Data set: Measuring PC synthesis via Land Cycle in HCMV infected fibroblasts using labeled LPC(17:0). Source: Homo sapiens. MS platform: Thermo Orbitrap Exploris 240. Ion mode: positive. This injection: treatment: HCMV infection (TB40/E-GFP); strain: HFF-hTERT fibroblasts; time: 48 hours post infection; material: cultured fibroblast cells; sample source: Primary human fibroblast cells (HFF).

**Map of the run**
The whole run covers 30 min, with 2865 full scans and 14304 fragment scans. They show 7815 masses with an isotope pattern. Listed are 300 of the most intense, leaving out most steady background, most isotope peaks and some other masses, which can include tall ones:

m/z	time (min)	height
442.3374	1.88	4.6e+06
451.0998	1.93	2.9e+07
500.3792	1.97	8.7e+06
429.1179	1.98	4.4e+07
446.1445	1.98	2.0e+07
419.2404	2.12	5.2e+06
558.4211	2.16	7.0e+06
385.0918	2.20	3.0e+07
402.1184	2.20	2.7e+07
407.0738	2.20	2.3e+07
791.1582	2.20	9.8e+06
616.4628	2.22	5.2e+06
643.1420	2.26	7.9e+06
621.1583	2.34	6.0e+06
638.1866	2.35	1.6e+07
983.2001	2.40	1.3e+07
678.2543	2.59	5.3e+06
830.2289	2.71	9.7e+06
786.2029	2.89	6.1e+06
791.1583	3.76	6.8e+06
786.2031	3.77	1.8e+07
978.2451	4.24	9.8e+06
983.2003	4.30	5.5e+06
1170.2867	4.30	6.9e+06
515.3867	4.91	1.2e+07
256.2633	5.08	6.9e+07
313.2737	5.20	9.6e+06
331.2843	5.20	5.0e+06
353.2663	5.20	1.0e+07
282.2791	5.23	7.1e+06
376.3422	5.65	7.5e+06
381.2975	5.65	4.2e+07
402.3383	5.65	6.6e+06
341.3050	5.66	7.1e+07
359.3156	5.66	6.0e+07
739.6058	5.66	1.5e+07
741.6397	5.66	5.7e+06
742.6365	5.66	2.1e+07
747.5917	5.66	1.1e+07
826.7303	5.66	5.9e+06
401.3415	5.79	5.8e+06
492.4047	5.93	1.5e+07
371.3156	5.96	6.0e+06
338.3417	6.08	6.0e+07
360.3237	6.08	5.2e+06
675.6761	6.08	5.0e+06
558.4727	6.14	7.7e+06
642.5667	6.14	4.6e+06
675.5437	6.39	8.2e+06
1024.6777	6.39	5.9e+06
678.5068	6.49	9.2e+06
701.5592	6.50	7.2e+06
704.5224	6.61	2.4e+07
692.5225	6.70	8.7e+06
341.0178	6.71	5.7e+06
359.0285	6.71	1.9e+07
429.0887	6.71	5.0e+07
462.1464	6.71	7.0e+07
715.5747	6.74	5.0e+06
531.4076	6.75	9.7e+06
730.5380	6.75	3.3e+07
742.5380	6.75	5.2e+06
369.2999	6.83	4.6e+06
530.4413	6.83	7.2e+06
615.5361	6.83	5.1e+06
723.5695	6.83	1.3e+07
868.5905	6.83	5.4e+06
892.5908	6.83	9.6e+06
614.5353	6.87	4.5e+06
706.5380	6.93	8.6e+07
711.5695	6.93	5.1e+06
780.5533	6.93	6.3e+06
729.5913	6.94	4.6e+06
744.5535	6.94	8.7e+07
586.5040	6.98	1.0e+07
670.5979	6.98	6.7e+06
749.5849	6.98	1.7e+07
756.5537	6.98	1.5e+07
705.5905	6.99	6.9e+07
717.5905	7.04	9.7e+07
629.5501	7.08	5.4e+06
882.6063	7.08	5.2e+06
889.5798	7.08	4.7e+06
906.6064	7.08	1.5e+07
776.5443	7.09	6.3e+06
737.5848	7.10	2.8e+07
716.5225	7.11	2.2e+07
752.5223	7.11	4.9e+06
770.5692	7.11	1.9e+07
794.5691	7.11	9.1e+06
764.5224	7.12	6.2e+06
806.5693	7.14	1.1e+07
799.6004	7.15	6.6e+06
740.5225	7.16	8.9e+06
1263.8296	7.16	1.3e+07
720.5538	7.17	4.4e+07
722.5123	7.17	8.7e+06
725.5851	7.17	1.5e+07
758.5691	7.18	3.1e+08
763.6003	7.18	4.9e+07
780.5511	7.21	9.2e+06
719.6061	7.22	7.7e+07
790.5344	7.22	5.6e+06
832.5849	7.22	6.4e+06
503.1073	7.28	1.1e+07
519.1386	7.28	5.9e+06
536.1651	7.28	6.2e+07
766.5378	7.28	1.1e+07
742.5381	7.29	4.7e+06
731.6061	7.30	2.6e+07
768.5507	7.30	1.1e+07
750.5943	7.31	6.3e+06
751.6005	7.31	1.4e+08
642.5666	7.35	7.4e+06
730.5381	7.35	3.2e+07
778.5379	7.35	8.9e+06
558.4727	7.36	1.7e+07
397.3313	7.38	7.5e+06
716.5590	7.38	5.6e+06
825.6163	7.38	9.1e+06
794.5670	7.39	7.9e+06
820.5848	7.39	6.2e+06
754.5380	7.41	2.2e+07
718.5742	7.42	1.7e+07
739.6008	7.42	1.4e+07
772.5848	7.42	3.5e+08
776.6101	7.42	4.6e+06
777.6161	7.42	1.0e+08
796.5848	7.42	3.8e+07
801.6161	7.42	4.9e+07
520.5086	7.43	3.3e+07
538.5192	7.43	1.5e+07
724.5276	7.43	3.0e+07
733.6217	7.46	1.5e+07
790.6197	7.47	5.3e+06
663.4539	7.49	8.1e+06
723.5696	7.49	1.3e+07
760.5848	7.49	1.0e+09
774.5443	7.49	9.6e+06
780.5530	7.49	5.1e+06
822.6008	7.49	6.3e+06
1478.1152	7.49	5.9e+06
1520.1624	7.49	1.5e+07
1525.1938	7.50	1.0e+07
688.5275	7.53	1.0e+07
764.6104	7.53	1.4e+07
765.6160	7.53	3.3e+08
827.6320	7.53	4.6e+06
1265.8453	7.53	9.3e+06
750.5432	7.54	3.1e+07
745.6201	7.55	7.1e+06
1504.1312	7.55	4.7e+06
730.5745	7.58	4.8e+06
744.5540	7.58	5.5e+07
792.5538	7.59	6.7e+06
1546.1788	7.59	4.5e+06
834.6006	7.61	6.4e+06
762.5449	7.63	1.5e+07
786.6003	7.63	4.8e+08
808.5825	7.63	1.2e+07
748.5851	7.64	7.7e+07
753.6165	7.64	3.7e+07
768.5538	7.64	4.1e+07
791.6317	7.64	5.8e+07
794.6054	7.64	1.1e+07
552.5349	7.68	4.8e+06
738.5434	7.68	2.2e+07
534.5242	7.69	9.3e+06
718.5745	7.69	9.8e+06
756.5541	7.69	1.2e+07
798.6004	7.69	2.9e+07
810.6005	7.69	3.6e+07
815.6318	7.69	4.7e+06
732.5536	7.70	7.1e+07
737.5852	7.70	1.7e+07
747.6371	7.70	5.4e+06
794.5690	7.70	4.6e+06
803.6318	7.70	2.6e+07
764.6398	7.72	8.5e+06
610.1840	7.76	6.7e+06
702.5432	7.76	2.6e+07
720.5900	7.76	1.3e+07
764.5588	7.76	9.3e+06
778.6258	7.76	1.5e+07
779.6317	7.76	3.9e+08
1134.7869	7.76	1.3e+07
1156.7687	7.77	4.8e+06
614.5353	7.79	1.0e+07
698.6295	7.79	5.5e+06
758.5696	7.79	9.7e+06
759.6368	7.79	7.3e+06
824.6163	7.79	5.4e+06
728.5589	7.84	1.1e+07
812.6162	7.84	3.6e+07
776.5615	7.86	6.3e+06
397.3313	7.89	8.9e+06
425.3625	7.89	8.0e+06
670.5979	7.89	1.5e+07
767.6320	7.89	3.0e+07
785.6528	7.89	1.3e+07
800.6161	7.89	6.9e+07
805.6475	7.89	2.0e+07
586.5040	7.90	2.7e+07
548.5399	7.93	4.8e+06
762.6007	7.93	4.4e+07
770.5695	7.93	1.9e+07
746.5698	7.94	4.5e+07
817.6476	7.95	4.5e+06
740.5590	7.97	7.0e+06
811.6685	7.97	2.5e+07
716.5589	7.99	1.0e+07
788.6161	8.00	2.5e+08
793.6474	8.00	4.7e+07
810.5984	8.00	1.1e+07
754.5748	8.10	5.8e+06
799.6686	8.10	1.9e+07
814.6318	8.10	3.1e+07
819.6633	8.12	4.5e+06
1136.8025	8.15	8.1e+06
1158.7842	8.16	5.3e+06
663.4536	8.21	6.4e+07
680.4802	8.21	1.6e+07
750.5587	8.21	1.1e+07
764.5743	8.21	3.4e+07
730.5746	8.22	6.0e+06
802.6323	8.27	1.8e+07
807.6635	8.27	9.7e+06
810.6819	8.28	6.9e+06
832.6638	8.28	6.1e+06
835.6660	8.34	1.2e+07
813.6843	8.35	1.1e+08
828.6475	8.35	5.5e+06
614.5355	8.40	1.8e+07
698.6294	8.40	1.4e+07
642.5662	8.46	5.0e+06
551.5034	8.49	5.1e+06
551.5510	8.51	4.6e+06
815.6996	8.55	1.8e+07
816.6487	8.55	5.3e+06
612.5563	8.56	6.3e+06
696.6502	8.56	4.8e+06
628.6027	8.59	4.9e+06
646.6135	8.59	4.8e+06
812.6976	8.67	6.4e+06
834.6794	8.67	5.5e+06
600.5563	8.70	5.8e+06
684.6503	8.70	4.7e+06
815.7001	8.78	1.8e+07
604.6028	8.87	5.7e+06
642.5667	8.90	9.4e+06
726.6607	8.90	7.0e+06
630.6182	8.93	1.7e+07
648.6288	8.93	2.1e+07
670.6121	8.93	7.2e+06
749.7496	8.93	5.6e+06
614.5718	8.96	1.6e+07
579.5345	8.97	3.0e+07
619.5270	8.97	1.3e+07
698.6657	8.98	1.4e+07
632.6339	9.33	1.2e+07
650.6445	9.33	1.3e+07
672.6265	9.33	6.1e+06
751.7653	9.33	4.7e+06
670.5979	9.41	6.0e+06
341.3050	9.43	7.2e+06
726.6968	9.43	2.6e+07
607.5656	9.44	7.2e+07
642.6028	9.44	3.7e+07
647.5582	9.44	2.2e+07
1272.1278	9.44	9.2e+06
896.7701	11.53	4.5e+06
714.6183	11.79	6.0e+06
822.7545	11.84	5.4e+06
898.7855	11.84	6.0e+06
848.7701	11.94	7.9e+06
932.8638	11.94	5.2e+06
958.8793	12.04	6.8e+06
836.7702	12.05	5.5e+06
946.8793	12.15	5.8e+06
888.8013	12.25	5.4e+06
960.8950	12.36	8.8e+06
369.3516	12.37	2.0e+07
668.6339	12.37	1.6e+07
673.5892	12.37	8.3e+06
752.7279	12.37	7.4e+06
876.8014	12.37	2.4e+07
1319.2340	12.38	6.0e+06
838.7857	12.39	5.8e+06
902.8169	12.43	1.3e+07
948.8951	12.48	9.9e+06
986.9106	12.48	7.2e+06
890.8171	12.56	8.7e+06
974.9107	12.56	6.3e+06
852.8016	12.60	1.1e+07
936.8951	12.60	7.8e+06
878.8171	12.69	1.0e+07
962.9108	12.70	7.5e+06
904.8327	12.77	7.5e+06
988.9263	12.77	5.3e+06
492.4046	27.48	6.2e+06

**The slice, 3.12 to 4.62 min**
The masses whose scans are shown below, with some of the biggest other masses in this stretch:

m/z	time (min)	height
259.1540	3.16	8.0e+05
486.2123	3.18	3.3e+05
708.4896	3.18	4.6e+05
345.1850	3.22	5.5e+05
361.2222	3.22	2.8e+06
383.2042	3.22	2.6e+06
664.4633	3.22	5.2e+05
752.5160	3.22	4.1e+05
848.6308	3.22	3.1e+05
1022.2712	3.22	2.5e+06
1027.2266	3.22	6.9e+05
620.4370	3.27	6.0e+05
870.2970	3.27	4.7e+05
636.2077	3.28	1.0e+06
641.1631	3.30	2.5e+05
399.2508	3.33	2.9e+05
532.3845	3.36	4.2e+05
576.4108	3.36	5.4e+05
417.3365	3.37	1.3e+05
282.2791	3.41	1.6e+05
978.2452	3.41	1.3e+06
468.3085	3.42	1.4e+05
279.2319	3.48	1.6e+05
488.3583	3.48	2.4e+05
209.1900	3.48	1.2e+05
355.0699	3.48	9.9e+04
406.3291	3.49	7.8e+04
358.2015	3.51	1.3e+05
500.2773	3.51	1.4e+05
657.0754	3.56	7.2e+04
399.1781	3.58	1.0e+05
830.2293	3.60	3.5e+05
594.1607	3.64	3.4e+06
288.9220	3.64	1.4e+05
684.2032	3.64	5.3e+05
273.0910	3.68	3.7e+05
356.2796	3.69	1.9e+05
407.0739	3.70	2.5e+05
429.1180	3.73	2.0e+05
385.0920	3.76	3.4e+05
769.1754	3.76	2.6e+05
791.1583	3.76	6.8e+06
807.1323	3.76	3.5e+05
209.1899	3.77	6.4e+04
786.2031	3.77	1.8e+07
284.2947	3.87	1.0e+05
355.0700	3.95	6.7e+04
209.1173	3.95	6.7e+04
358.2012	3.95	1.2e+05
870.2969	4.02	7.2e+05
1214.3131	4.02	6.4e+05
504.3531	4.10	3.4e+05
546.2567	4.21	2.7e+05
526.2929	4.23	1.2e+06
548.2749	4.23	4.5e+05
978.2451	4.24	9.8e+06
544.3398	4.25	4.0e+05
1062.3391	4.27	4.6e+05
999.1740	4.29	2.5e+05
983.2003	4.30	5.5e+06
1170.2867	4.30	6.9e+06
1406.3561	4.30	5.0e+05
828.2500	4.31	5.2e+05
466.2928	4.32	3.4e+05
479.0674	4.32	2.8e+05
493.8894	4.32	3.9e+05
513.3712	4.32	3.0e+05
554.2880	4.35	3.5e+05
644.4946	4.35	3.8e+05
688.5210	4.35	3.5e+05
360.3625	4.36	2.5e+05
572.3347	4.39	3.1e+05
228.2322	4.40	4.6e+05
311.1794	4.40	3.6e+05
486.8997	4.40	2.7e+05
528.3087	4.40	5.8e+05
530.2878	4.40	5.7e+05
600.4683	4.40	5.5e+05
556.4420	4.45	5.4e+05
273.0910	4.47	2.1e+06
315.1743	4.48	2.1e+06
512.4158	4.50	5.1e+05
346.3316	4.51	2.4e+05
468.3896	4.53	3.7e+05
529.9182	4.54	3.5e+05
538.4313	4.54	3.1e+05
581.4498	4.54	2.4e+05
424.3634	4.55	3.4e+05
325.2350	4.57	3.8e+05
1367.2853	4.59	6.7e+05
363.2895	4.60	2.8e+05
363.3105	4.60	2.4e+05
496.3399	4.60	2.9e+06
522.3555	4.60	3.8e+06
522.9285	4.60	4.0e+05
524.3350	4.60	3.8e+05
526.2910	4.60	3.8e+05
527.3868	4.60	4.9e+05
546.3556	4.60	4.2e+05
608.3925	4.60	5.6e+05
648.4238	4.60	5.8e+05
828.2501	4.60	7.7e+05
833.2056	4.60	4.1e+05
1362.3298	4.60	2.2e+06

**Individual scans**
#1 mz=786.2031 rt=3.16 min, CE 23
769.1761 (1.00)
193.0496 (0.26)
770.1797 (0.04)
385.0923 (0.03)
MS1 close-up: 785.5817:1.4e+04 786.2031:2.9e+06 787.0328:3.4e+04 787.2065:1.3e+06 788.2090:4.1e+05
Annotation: Likely O=C1OCCOC(=O)c2ccc(cc2)C(=O)OCCOC(=O)c2ccc(cc2)C(=O)OCCOC(=O)c2ccc(cc2)C(=O)OCCOC(=O)c2ccc1cc2 (C40H32O16, [M+NH4]+). Estimated probability 0.72.
Assigned peaks:
- 193.0496 C10H9O4+
- 769.1761 C40H33O16+
Possible structures for C40H32O16 [M+NH4]+ (probability):
- 0.72 O=C1OCCOC(=O)c2ccc(cc2)C(=O)OCCOC(=O)c2ccc(cc2)C(=O)OCCOC(=O)c2ccc(cc2)C(=O)OCCOC(=O)c2ccc1cc2
- 0.28 none of these

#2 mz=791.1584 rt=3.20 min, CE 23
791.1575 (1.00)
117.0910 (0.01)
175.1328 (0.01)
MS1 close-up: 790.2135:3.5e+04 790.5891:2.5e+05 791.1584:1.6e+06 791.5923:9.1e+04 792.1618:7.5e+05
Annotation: Appears at about the same time as scan 1, and the two masses fit one molecule, C40H32O16, as [M+NH4]+ there and [M+Na]+ here. Tentatively O=C1OCCOC(=O)c2ccc(cc2)C(=O)OCCOC(=O)c2ccc(cc2)C(=O)OCCOC(=O)c2ccc(cc2)C(=O)OCCOC(=O)c2ccc1cc2 (C40H32O16, [M+Na]+). This ion alone may not settle the call. Estimated probability 0.67.
Assigned peaks:
- 117.0910 C6H13O2+
- 791.1575 precursor

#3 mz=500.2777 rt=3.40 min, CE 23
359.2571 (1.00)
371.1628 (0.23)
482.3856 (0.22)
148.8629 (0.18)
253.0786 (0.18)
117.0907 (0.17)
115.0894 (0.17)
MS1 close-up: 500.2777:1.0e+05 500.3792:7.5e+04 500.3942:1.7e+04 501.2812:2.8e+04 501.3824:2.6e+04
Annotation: LPE 20:5, C25H42NO7P, [M+H]+; lysophosphatidylethanolamine by its class-specific fragments. The chain is known only by its carbons and double bonds.
Assigned peaks:
- 117.0907 C6H13O2+
- 359.2571 C23H35O3+

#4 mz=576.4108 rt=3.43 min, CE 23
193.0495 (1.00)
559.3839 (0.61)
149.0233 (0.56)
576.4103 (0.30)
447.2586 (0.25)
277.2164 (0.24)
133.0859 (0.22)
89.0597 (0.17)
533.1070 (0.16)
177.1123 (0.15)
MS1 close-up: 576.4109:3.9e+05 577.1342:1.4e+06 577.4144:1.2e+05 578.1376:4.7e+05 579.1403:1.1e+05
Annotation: C30H58NO9+; most likely C30H54O9 as [M+NH4]+. No structure assigned. Estimated probability 0.97.
Assigned peaks:
- 89.0597 C4H9O2+
- 133.0859 C6H13O3+
- 149.0233 C8H5O3+
- 177.1123 C8H17O4+
- 193.0495 C10H9O4+
- 277.2164 C18H29O2+
- 447.2586 C22H39O9+
- 559.3839 C30H55O9+
- 576.4103 precursor
Possible structures for C30H54O9 [M+NH4]+ (probability):
- 0.48 Anapoe-X-114, CC(C)(C)CC(C)(C)c1ccc(OCCOCCOCCOCCOCCOCCOCCOCCO)cc1
- 0.04 CCCCCCCCc1ccc(OCCOCCOCCOCCOCCOCCOCCOCCO)cc1
- 0.48 none of these

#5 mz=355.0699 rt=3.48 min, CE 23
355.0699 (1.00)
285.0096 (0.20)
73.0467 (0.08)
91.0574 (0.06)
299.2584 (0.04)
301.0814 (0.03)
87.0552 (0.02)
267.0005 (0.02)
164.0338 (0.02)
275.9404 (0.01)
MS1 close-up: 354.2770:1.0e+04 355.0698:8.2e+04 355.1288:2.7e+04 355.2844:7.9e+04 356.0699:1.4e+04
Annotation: Likely siloxane background ion. Estimated probability 0.95. The spectrum may be mixed.

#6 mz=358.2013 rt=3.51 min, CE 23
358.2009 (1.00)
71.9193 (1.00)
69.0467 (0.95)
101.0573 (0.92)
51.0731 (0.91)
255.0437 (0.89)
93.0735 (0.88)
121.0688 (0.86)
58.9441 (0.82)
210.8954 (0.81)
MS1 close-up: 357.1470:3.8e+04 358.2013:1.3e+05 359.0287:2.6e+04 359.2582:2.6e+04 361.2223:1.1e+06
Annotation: Ion formula probably C21H28NO4+. This scan alone may not settle the call. Some main peaks are unassigned, so the spectrum may be mixed.

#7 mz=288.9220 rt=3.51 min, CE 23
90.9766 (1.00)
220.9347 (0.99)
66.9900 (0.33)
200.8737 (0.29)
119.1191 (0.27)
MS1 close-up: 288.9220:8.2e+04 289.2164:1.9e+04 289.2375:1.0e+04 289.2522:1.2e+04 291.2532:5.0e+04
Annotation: Likely inorganic or metal-containing ion. Estimated probability 0.65.

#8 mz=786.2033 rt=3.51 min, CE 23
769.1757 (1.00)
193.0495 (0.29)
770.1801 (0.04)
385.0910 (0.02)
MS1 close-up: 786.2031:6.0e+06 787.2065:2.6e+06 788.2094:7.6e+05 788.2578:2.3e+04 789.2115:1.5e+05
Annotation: Likely O=C1OCCOC(=O)c2ccc(cc2)C(=O)OCCOC(=O)c2ccc(cc2)C(=O)OCCOC(=O)c2ccc(cc2)C(=O)OCCOC(=O)c2ccc1cc2 (C40H32O16, [M+NH4]+). Estimated probability 0.72.
Assigned peaks:
- 193.0495 C10H9O4+
- 769.1757 C40H33O16+
Possible structures for C40H32O16 [M+NH4]+ (probability):
- 0.72 O=C1OCCOC(=O)c2ccc(cc2)C(=O)OCCOC(=O)c2ccc(cc2)C(=O)OCCOC(=O)c2ccc(cc2)C(=O)OCCOC(=O)c2ccc1cc2
- 0.28 none of these

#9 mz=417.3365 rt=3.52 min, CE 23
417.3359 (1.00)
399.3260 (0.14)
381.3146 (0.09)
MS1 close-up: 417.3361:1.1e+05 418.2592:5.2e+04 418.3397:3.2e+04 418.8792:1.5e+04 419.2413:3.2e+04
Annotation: C27H45O3+; most likely C27H44O3 as [M+H]+. No structure assigned. This scan alone may not settle the call. Estimated probability 0.72.
Assigned peaks:
- 381.3146 C27H41O+
- 399.3260 C27H43O2+
- 417.3359 precursor
Possible structures for C27H44O3 [M+H]+ (probability):
- 0.14 7-keto-25-hydroxycholesterol, CC(CCCC(C)(C)O)C1CCC2C3C(=O)C=C4CC(O)CCC4(C)C3CCC12C
- 0.03 CC(C)C(O)CCC(C)C1CC(=O)C2=C3CCC4CC(O)CCC4(C)C3CCC21C
- 0.83 none of these

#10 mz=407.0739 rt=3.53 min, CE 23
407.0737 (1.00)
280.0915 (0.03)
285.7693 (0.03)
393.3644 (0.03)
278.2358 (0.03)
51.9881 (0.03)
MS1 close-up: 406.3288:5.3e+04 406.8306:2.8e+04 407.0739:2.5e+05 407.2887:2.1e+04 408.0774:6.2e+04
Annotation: Ion formula probably C20H16NaO8+. This ion alone may not settle the call.

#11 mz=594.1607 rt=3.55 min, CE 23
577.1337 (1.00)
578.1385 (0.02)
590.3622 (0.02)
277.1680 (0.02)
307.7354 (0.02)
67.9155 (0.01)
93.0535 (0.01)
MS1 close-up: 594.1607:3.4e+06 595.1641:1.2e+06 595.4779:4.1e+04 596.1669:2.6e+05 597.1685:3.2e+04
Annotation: Ion formula probably C30H28NO12+. Estimated probability 0.54.
Assigned peaks:
- 577.1337 C30H25O12+

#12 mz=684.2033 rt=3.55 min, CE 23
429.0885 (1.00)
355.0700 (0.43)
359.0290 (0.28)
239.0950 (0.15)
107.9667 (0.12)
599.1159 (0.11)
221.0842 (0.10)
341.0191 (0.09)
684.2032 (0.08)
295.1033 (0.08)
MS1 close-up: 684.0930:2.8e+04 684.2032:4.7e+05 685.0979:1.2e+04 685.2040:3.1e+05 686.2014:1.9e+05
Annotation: Likely siloxane background ion. Estimated probability 0.95.

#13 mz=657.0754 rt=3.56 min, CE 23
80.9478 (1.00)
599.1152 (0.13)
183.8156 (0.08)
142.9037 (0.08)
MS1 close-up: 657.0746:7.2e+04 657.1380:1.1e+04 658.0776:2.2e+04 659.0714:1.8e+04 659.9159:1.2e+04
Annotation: Likely inorganic or metal-containing ion. Estimated probability 0.65.

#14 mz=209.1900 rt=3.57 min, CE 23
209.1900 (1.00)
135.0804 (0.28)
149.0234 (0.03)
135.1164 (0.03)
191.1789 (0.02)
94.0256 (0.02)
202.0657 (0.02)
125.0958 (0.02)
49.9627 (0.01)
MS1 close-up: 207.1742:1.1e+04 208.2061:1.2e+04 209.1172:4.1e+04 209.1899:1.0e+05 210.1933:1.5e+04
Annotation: C14H25O+; most likely C14H24O as [M+H]+. No structure assigned.

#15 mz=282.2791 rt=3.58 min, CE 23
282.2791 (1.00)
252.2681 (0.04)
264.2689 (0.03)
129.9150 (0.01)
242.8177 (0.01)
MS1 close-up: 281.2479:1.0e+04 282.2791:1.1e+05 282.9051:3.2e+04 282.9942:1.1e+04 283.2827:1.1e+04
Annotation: Ion formula C18H36NO+; adduct and structure open. Possibly formed in the source. Estimated probability 1.00.
Assigned peaks:
- 252.2681 C17H34N+
- 264.2689 C18H34N+
- 282.2791 precursor

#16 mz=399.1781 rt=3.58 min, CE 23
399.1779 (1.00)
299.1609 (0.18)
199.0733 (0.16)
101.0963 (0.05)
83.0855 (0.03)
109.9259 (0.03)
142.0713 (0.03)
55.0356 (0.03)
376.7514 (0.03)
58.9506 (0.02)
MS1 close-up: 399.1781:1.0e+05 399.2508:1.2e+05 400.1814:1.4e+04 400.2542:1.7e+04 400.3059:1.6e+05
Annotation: Ion formula probably C21H28NaO6+. This scan alone may not settle the call. Estimated probability 0.70. The spectrum may be mixed.
Assigned peaks:
- 83.0855 C6H11+
- 101.0963 C6H13O+
- 199.0733 C11H12NaO2+
- 299.1609 C17H24NaO3+
- 399.1779 precursor

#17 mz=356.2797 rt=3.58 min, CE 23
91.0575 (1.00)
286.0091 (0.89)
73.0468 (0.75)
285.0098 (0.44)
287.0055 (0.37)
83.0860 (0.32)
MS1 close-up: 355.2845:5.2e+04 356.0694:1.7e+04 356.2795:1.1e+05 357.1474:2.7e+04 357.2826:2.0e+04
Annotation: Likely siloxane background ion. Estimated probability 0.95.

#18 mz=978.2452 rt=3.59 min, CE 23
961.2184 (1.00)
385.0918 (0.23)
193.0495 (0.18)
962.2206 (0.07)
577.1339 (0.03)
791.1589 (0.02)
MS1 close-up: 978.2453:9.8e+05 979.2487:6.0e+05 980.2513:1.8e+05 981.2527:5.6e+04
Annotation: Likely O=C1OCCOC(=O)c2ccc(cc2)C(=O)OCCOC(=O)c2ccc(cc2)C(=O)OCCOC(=O)c2ccc(cc2)C(=O)OCCOC(=O)c2ccc(cc2)C(=O)OCCOC(=O)c2ccc1cc2 (C50H40O20, [M+NH4]+). Estimated probability 0.80.
Assigned peaks:
- 193.0495 C10H9O4+
- 385.0918 C20H17O8+
- 961.2184 C50H41O20+
Possible structures for C50H40O20 [M+NH4]+ (probability):
- 0.80 O=C1OCCOC(=O)c2ccc(cc2)C(=O)OCCOC(=O)c2ccc(cc2)C(=O)OCCOC(=O)c2ccc(cc2)C(=O)OCCOC(=O)c2ccc(cc2)C(=O)OCCOC(=O)c2ccc1cc2
- 0.20 none of these

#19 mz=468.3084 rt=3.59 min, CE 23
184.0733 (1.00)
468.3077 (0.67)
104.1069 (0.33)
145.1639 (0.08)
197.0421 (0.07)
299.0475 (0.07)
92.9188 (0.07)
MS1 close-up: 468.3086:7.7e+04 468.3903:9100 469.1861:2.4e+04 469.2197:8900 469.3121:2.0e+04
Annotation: Lipid: LPC 14:0 (C22H46NO7P, [M+H]+).
Assigned peaks:
- 104.1069 C5H14NO+
- 184.0733 C5H15NO4P+
- 468.3077 precursor

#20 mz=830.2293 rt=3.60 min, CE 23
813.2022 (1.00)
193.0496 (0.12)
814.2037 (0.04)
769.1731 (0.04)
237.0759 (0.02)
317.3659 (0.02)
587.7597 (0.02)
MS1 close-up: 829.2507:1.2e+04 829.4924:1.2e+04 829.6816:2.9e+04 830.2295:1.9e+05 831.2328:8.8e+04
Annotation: Tentatively O=C1OCCOCCOC(=O)c2ccc(cc2)C(=O)OCCOC(=O)c2ccc(cc2)C(=O)OCCOC(=O)c2ccc(cc2)C(=O)OCCOC(=O)c2ccc1cc2 (C42H36O17, [M+NH4]+). Estimated probability 0.54.
Assigned peaks:
- 193.0496 C10H9O4+
- 813.2022 C42H37O17+
Possible structures for C42H36O17 [M+NH4]+ (probability):
- 0.54 O=C1OCCOCCOC(=O)c2ccc(cc2)C(=O)OCCOC(=O)c2ccc(cc2)C(=O)OCCOC(=O)c2ccc(cc2)C(=O)OCCOC(=O)c2ccc1cc2
- 0.46 none of these

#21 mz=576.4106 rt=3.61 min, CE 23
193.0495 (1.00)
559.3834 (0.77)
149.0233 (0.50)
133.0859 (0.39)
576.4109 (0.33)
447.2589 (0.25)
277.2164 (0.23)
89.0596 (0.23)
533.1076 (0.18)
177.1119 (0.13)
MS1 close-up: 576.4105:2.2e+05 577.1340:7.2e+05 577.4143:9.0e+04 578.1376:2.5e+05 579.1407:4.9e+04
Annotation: C30H58NO9+; most likely C30H54O9 as [M+NH4]+. No structure assigned. Estimated probability 0.97.
Assigned peaks:
- 89.0596 C4H9O2+
- 133.0859 C6H13O3+
- 149.0233 C8H5O3+
- 177.1119 C8H17O4+
- 193.0495 C10H9O4+
- 277.2164 C18H29O2+
- 447.2589 C22H39O9+
- 559.3834 C30H55O9+
- 576.4109 precursor
Possible structures for C30H54O9 [M+NH4]+ (probability):
- 0.48 Anapoe-X-114, CC(C)(C)CC(C)(C)c1ccc(OCCOCCOCCOCCOCCOCCOCCOCCO)cc1
- 0.04 CCCCCCCCc1ccc(OCCOCCOCCOCCOCCOCCOCCOCCO)cc1
- 0.48 none of these

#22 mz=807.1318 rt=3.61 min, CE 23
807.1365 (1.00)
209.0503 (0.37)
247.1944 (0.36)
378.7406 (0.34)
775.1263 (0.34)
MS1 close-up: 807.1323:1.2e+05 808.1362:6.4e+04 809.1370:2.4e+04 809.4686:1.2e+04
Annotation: This mass peaks at the same time as that of scan 1, and the two masses fit one molecule, C40H32O16, as [M+NH4]+ there and [M+K]+ here. That would make the ion C40H32KO16+.

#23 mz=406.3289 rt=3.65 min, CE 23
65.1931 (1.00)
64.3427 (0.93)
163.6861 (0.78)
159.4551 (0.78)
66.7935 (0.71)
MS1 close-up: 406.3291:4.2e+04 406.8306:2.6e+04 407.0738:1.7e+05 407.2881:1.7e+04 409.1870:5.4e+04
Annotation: Ion formula probably C23H45NNaO3+. This ion alone may not settle the call. Some main peaks are unassigned, so the spectrum may be mixed.

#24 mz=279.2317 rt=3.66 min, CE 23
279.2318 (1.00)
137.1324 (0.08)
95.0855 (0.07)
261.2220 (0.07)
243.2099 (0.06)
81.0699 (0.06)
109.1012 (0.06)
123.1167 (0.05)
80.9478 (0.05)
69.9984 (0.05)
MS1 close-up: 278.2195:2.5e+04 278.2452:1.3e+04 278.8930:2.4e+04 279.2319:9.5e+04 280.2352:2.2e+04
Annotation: Ion formula C18H31O2+; adduct and structure open. Estimated probability 1.00.
Assigned peaks:
- 81.0699 C6H9+
- 95.0855 C7H11+
- 109.1012 C8H13+
- 123.1167 C9H15+
- 137.1324 C10H17+
- 243.2099 C18H27+
- 261.2220 C18H29O+
- 279.2318 precursor

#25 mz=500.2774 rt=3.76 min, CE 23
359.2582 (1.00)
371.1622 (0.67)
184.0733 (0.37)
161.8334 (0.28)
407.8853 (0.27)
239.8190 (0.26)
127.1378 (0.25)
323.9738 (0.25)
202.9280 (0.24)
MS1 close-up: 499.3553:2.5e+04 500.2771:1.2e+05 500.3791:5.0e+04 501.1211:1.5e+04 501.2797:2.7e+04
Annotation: Ion formula probably C25H43NO7P+. Estimated probability 0.63.
Assigned peaks:
- 184.0733 C5H15NO4P+
- 359.2582 C23H35O3+
- 371.1622 C18H28O6P+

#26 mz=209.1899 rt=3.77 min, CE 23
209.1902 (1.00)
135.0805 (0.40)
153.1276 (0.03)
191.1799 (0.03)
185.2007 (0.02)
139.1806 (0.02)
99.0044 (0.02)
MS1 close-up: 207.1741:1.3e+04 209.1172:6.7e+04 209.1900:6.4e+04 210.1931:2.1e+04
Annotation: Ion formula C14H25O+; adduct and structure open. This scan alone may not settle the call. The spectrum may be mixed.

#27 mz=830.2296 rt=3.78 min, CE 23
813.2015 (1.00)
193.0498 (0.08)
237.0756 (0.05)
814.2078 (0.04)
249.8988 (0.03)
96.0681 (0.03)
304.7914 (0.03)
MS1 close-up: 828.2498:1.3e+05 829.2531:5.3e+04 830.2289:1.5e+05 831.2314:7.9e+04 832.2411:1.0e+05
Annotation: Tentatively O=C1OCCOCCOC(=O)c2ccc(cc2)C(=O)OCCOC(=O)c2ccc(cc2)C(=O)OCCOC(=O)c2ccc(cc2)C(=O)OCCOC(=O)c2ccc1cc2 (C42H36O17, [M+NH4]+). Estimated probability 0.54.
Assigned peaks:
- 193.0498 C10H9O4+
- 237.0756 C12H13O5+
- 813.2015 C42H37O17+
Possible structures for C42H36O17 [M+NH4]+ (probability):
- 0.54 O=C1OCCOCCOC(=O)c2ccc(cc2)C(=O)OCCOC(=O)c2ccc(cc2)C(=O)OCCOC(=O)c2ccc(cc2)C(=O)OCCOC(=O)c2ccc1cc2
- 0.46 none of these

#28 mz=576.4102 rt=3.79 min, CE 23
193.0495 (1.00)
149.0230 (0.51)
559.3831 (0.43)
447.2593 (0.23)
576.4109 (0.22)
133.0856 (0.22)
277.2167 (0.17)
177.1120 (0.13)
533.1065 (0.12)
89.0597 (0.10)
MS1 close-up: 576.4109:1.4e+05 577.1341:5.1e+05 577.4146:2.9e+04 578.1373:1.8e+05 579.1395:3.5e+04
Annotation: C30H58NO9+; most likely C30H54O9 as [M+NH4]+. No structure assigned. Estimated probability 0.98.
Assigned peaks:
- 89.0597 C4H9O2+
- 133.0856 C6H13O3+
- 149.0230 C8H5O3+
- 177.1120 C8H17O4+
- 193.0495 C10H9O4+
- 277.2167 C18H29O2+
- 447.2593 C22H39O9+
- 559.3831 C30H55O9+
- 576.4109 precursor
Possible structures for C30H54O9 [M+NH4]+ (probability):
- 0.48 Anapoe-X-114, CC(C)(C)CC(C)(C)c1ccc(OCCOCCOCCOCCOCCOCCOCCOCCO)cc1
- 0.04 CCCCCCCCc1ccc(OCCOCCOCCOCCOCCOCCOCCOCCO)cc1
- 0.48 none of these

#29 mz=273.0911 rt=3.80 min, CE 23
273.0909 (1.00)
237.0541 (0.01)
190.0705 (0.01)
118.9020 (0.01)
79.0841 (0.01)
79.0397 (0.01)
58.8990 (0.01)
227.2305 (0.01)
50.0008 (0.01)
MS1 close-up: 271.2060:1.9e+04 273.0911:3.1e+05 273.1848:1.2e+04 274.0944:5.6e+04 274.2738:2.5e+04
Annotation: Ion formula probably C19H13O2+. This scan alone may not settle the call.

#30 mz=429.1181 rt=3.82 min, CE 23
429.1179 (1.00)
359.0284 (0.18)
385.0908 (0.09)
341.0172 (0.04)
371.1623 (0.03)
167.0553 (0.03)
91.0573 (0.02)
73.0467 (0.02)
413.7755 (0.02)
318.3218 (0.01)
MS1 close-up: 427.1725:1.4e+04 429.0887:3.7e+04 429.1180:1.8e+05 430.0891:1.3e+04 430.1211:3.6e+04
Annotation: Likely siloxane background ion. Estimated probability 0.95.

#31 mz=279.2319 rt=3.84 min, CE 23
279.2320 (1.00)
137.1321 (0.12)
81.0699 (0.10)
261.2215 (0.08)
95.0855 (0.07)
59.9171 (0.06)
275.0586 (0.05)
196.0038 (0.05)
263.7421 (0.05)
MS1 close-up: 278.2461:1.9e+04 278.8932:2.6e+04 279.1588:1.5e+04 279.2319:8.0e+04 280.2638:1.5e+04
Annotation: Ion formula C18H31O2+; adduct and structure open. Estimated probability 0.95.
Assigned peaks:
- 81.0699 C6H9+
- 95.0855 C7H11+
- 137.1321 C10H17+
- 261.2215 C18H29O+
- 279.2320 precursor

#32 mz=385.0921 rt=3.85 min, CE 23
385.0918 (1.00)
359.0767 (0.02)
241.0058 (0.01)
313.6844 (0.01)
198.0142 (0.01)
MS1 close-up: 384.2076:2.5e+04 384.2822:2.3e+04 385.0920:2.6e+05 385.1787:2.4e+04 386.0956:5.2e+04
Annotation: Tentatively O=C1OCCOC(=O)c2ccc(cc2)C(=O)OCCOC(=O)c2ccc1cc2 (C20H16O8, [M+H]+). This scan alone may not settle the call. Estimated probability 0.57.
Assigned peaks:
- 359.0767 C18H15O8+
- 385.0918 precursor
Possible structures for C20H16O8 [M+H]+ (probability):
- 0.57 O=C1OCCOC(=O)c2ccc(cc2)C(=O)OCCOC(=O)c2ccc1cc2
- 0.03 O=C1OCCOC(=O)c2cccc(c2)C(=O)OCCOC(=O)c2cccc1c2
- 0.40 none of these

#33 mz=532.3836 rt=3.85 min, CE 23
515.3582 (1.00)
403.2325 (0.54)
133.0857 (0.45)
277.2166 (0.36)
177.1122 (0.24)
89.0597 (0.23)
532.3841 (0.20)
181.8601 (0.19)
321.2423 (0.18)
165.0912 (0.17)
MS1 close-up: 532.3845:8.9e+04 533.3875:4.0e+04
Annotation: Tentatively CC(C)(C)CC(C)(C)c1ccc(OCCOCCOCCOCCOCCOCCOCCO)cc1 (C28H50O8, [M+NH4]+). Estimated probability 0.69.
Assigned peaks:
- 165.0912 C10H13O2+
- 277.2166 C18H29O2+
- 403.2325 C20H35O8+
- 515.3582 C28H51O8+
- 532.3841 precursor
Possible structures for C28H50O8 [M+NH4]+ (probability):
- 0.69 CC(C)(C)CC(C)(C)c1ccc(OCCOCCOCCOCCOCCOCCOCCO)cc1
- 0.03 CCCCCC(C)(C)c1ccc(OCCOCCOCCOCCOCCOCCOCCO)cc1
- 0.28 none of these

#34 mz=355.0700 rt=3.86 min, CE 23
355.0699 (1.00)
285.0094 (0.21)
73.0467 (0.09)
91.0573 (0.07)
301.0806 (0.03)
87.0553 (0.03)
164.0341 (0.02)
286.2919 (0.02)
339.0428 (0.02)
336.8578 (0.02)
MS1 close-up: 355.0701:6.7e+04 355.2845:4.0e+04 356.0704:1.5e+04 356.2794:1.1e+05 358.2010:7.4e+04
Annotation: Likely siloxane background ion. Estimated probability 0.95.

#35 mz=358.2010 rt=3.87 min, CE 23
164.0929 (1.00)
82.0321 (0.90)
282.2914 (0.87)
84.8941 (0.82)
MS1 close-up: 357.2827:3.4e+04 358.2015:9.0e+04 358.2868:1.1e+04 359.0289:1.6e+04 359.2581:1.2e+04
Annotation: Ion formula probably C21H28NO4+. This scan alone may not settle the call.

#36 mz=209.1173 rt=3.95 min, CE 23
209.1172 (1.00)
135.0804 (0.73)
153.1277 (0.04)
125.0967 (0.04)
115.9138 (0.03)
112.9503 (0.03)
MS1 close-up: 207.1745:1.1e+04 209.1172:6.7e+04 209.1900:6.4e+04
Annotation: Ion formula C12H17O3+; adduct and structure open. Estimated probability 0.98.
Assigned peaks:
- 125.0967 C8H13O+
- 135.0804 C9H11O+
- 153.1277 C10H17O+
- 209.1172 precursor

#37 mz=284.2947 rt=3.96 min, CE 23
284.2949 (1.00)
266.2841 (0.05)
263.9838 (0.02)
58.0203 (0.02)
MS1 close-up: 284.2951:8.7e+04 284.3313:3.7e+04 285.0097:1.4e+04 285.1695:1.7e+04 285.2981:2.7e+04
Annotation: Ion formula C18H38NO+; adduct and structure open. Estimated probability 1.00.
Assigned peaks:
- 266.2841 C18H36N+
- 284.2949 precursor

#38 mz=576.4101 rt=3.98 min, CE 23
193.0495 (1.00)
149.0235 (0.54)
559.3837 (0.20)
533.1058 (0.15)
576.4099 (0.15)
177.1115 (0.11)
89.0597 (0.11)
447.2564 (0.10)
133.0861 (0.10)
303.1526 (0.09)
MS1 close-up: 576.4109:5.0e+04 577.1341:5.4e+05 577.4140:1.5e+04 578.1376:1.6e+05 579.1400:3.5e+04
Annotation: C30H58NO9+; most likely C30H54O9 as [M+NH4]+. No structure assigned. Estimated probability 0.98.
Assigned peaks:
- 89.0597 C4H9O2+
- 133.0861 C6H13O3+
- 149.0235 C8H5O3+
- 177.1115 C8H17O4+
- 193.0495 C10H9O4+
- 559.3837 C30H55O9+
- 576.4099 precursor
Possible structures for C30H54O9 [M+NH4]+ (probability):
- 0.48 Anapoe-X-114, CC(C)(C)CC(C)(C)c1ccc(OCCOCCOCCOCCOCCOCCOCCOCCO)cc1
- 0.04 CCCCCCCCc1ccc(OCCOCCOCCOCCOCCOCCOCCOCCO)cc1
- 0.48 none of these

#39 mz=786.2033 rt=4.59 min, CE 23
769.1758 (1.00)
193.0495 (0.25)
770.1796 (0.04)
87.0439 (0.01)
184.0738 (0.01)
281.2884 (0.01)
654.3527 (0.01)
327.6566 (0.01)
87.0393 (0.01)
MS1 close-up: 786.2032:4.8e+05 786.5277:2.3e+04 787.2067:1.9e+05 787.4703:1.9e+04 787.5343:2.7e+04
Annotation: Likely O=C1OCCOC(=O)c2ccc(cc2)C(=O)OCCOC(=O)c2ccc(cc2)C(=O)OCCOC(=O)c2ccc(cc2)C(=O)OCCOC(=O)c2ccc1cc2 (C40H32O16, [M+NH4]+). Estimated probability 0.72.
Assigned peaks:
- 193.0495 C10H9O4+
- 769.1758 C40H33O16+
Possible structures for C40H32O16 [M+NH4]+ (probability):
- 0.72 O=C1OCCOC(=O)c2ccc(cc2)C(=O)OCCOC(=O)c2ccc(cc2)C(=O)OCCOC(=O)c2ccc(cc2)C(=O)OCCOC(=O)c2ccc1cc2
- 0.28 none of these

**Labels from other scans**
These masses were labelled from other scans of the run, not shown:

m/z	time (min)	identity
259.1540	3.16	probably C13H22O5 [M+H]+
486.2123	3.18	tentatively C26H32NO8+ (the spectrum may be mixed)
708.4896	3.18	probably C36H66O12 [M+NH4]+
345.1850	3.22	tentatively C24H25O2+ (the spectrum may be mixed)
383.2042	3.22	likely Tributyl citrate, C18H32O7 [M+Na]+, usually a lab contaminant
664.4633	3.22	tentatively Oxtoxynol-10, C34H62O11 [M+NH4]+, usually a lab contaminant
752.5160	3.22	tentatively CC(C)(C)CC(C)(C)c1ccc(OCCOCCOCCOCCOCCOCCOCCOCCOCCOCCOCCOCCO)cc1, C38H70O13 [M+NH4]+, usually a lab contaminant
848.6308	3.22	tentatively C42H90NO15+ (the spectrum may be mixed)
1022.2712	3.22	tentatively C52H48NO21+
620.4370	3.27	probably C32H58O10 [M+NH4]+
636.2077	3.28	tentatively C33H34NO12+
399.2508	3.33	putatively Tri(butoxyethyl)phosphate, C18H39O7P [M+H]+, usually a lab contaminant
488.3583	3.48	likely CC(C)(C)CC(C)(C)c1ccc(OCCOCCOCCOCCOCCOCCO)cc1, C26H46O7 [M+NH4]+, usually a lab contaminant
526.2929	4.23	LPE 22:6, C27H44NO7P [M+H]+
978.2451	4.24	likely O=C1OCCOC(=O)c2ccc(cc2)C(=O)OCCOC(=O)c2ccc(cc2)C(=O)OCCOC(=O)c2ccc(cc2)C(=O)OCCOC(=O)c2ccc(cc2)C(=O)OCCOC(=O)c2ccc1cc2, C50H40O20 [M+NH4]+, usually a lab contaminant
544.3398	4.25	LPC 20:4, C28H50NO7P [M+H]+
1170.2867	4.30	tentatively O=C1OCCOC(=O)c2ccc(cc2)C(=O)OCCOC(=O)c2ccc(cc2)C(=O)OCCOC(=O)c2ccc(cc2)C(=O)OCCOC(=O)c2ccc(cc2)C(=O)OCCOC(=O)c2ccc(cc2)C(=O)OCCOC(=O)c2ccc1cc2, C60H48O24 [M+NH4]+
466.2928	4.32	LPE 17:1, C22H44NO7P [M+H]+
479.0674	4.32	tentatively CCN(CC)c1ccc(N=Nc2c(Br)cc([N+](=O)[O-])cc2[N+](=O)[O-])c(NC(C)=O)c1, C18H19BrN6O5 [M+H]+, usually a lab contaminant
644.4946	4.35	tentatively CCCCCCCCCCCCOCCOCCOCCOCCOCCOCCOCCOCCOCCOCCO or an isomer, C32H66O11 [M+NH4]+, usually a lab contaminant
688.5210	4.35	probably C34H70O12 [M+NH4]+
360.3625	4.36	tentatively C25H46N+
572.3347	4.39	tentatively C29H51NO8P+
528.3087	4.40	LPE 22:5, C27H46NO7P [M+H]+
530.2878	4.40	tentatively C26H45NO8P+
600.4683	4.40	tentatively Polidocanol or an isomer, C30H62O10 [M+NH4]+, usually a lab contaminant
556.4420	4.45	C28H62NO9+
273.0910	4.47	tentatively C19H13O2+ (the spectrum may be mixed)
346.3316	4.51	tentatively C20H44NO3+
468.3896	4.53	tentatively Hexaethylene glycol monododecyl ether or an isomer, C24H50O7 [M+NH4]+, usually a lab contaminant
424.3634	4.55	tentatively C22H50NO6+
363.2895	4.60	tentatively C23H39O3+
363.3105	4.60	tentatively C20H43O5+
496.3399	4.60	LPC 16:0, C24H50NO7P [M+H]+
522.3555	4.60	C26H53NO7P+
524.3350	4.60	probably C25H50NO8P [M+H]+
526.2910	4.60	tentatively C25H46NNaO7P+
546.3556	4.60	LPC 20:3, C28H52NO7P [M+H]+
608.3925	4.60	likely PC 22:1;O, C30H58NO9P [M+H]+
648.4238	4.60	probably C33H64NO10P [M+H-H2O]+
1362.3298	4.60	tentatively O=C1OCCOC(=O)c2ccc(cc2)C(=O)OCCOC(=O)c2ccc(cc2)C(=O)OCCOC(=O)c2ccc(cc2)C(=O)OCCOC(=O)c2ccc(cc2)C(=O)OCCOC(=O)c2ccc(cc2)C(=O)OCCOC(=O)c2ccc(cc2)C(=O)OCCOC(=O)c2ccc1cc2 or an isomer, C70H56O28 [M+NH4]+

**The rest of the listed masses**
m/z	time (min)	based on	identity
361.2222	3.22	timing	probably [M+H]+ of the molecule that gives 383.2042 (likely Tributyl citrate), usually a lab contaminant
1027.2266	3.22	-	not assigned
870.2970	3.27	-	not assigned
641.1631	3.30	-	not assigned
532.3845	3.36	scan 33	tentatively CC(C)(C)CC(C)(C)c1ccc(OCCOCCOCCOCCOCCOCCOCCO)cc1, C28H50O8 [M+NH4]+, usually a lab contaminant
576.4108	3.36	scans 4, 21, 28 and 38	probably C30H54O9 [M+NH4]+
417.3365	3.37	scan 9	probably C27H44O3 [M+H]+
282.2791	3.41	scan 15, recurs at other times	C18H36NO+ (perhaps background, or a peak's tail)
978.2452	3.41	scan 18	likely O=C1OCCOC(=O)c2ccc(cc2)C(=O)OCCOC(=O)c2ccc(cc2)C(=O)OCCOC(=O)c2ccc(cc2)C(=O)OCCOC(=O)c2ccc(cc2)C(=O)OCCOC(=O)c2ccc1cc2, C50H40O20 [M+NH4]+, usually a lab contaminant
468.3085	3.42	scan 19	LPC 14:0, C22H46NO7P [M+H]+
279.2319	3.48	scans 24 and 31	C18H31O2+
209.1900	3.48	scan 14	probably C14H24O [M+H]+
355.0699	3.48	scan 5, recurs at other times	probably a siloxane background ion (perhaps background, or a peak's tail)
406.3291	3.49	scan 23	tentatively C23H45NNaO3+ (the spectrum may be mixed)
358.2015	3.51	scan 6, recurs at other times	tentatively C21H28NO4+ (the spectrum may be mixed) (perhaps background, or a peak's tail)
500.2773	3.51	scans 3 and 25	LPE 20:5, C25H42NO7P [M+H]+
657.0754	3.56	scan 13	probably an inorganic or metal-containing ion
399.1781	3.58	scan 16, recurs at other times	tentatively C21H28NaO6+ (the spectrum may be mixed) (perhaps background, or a peak's tail)
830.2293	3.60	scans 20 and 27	tentatively O=C1OCCOCCOC(=O)c2ccc(cc2)C(=O)OCCOC(=O)c2ccc(cc2)C(=O)OCCOC(=O)c2ccc(cc2)C(=O)OCCOC(=O)c2ccc1cc2, C42H36O17 [M+NH4]+, usually a lab contaminant
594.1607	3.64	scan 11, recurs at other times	tentatively C30H28NO12+ (perhaps background, or a peak's tail)
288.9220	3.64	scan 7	probably an inorganic or metal-containing ion
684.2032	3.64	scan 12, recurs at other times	probably a siloxane background ion (perhaps background, or a peak's tail)
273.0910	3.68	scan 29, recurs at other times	tentatively C19H13O2+ (perhaps background, or a peak's tail)
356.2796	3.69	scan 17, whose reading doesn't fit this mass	not assigned
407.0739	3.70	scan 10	tentatively C20H16NaO8+
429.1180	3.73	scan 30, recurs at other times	probably a siloxane background ion (perhaps background, or a peak's tail)
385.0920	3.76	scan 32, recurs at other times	tentatively O=C1OCCOC(=O)c2ccc(cc2)C(=O)OCCOC(=O)c2ccc1cc2, C20H16O8 [M+H]+, usually a lab contaminant (perhaps background, or a peak's tail)
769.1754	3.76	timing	probably [M+H]+ of the molecule that gives 786.2031 (C40H32O16), usually a lab contaminant
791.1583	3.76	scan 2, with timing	probably [M+Na]+ of the molecule that gives 786.2031 (C40H32O16), usually a lab contaminant
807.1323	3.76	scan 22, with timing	probably [M+K]+ of the molecule that gives 786.2031 (C40H32O16), usually a lab contaminant
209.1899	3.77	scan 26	probably C14H25O+ (the spectrum may be mixed)
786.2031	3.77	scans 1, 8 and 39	likely O=C1OCCOC(=O)c2ccc(cc2)C(=O)OCCOC(=O)c2ccc(cc2)C(=O)OCCOC(=O)c2ccc(cc2)C(=O)OCCOC(=O)c2ccc1cc2, C40H32O16 [M+NH4]+, usually a lab contaminant
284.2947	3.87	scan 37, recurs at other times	C18H38NO+ (perhaps background, or a peak's tail)
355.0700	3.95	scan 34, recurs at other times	probably a siloxane background ion (perhaps background, or a peak's tail)
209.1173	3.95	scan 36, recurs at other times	C12H17O3+ (perhaps background, or a peak's tail)
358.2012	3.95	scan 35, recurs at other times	tentatively C21H28NO4+ (perhaps background, or a peak's tail)
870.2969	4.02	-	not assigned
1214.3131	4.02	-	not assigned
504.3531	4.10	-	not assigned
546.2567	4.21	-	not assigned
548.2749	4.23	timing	probably [M+Na]+ of the molecule that gives 526.2929 (LPE 22:6)
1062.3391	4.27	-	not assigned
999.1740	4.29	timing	probably [M+K]+ of the molecule that gives 978.2451 (C50H40O20), usually a lab contaminant
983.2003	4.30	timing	probably [M+Na]+ of the molecule that gives 978.2451 (C50H40O20), usually a lab contaminant
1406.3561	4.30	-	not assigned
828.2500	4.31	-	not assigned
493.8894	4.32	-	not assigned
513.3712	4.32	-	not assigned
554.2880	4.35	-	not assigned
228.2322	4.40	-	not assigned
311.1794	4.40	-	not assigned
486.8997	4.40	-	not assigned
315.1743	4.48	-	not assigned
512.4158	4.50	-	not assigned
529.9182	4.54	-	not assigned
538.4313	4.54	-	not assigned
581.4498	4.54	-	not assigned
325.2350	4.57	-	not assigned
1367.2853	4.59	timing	probably [M+Na]+ of the molecule that gives 1362.3298 (C70H56O28)
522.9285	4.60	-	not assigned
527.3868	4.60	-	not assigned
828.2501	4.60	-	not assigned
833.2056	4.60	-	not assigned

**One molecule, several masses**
- At 3.22 min, 2 masses probably come from one molecule, likely Tributyl citrate (C18H32O7), usually a lab contaminant: 383.2042 [M+Na]+ and 361.2222 [M+H]+.
- At 3.77 min, 4 masses probably come from one molecule, likely O=C1OCCOC(=O)c2ccc(cc2)C(=O)OCCOC(=O)c2ccc(cc2)C(=O)OCCOC(=O)c2ccc(cc2)C(=O)OCCOC(=O)c2ccc1cc2 (C40H32O16), usually a lab contaminant: 786.2031 [M+NH4]+, 769.1754 [M+H]+, 791.1583 [M+Na]+ and 807.1323 [M+K]+.
- At 4.23 min, 2 masses probably come from one molecule, LPE 22:6 (C27H44NO7P): 526.2929 [M+H]+ and 548.2749 [M+Na]+.
- At 4.24 min, 3 masses probably come from one molecule, likely O=C1OCCOC(=O)c2ccc(cc2)C(=O)OCCOC(=O)c2ccc(cc2)C(=O)OCCOC(=O)c2ccc(cc2)C(=O)OCCOC(=O)c2ccc(cc2)C(=O)OCCOC(=O)c2ccc1cc2 (C50H40O20), usually a lab contaminant: 978.2451 [M+NH4]+, 983.2003 [M+Na]+ and 999.1740 [M+K]+.
- At 4.60 min, 2 masses probably come from one molecule, tentatively O=C1OCCOC(=O)c2ccc(cc2)C(=O)OCCOC(=O)c2ccc(cc2)C(=O)OCCOC(=O)c2ccc(cc2)C(=O)OCCOC(=O)c2ccc(cc2)C(=O)OCCOC(=O)c2ccc(cc2)C(=O)OCCOC(=O)c2ccc(cc2)C(=O)OCCOC(=O)c2ccc1cc2 or an isomer (C70H56O28): 1362.3298 [M+NH4]+ and 1367.2853 [M+Na]+.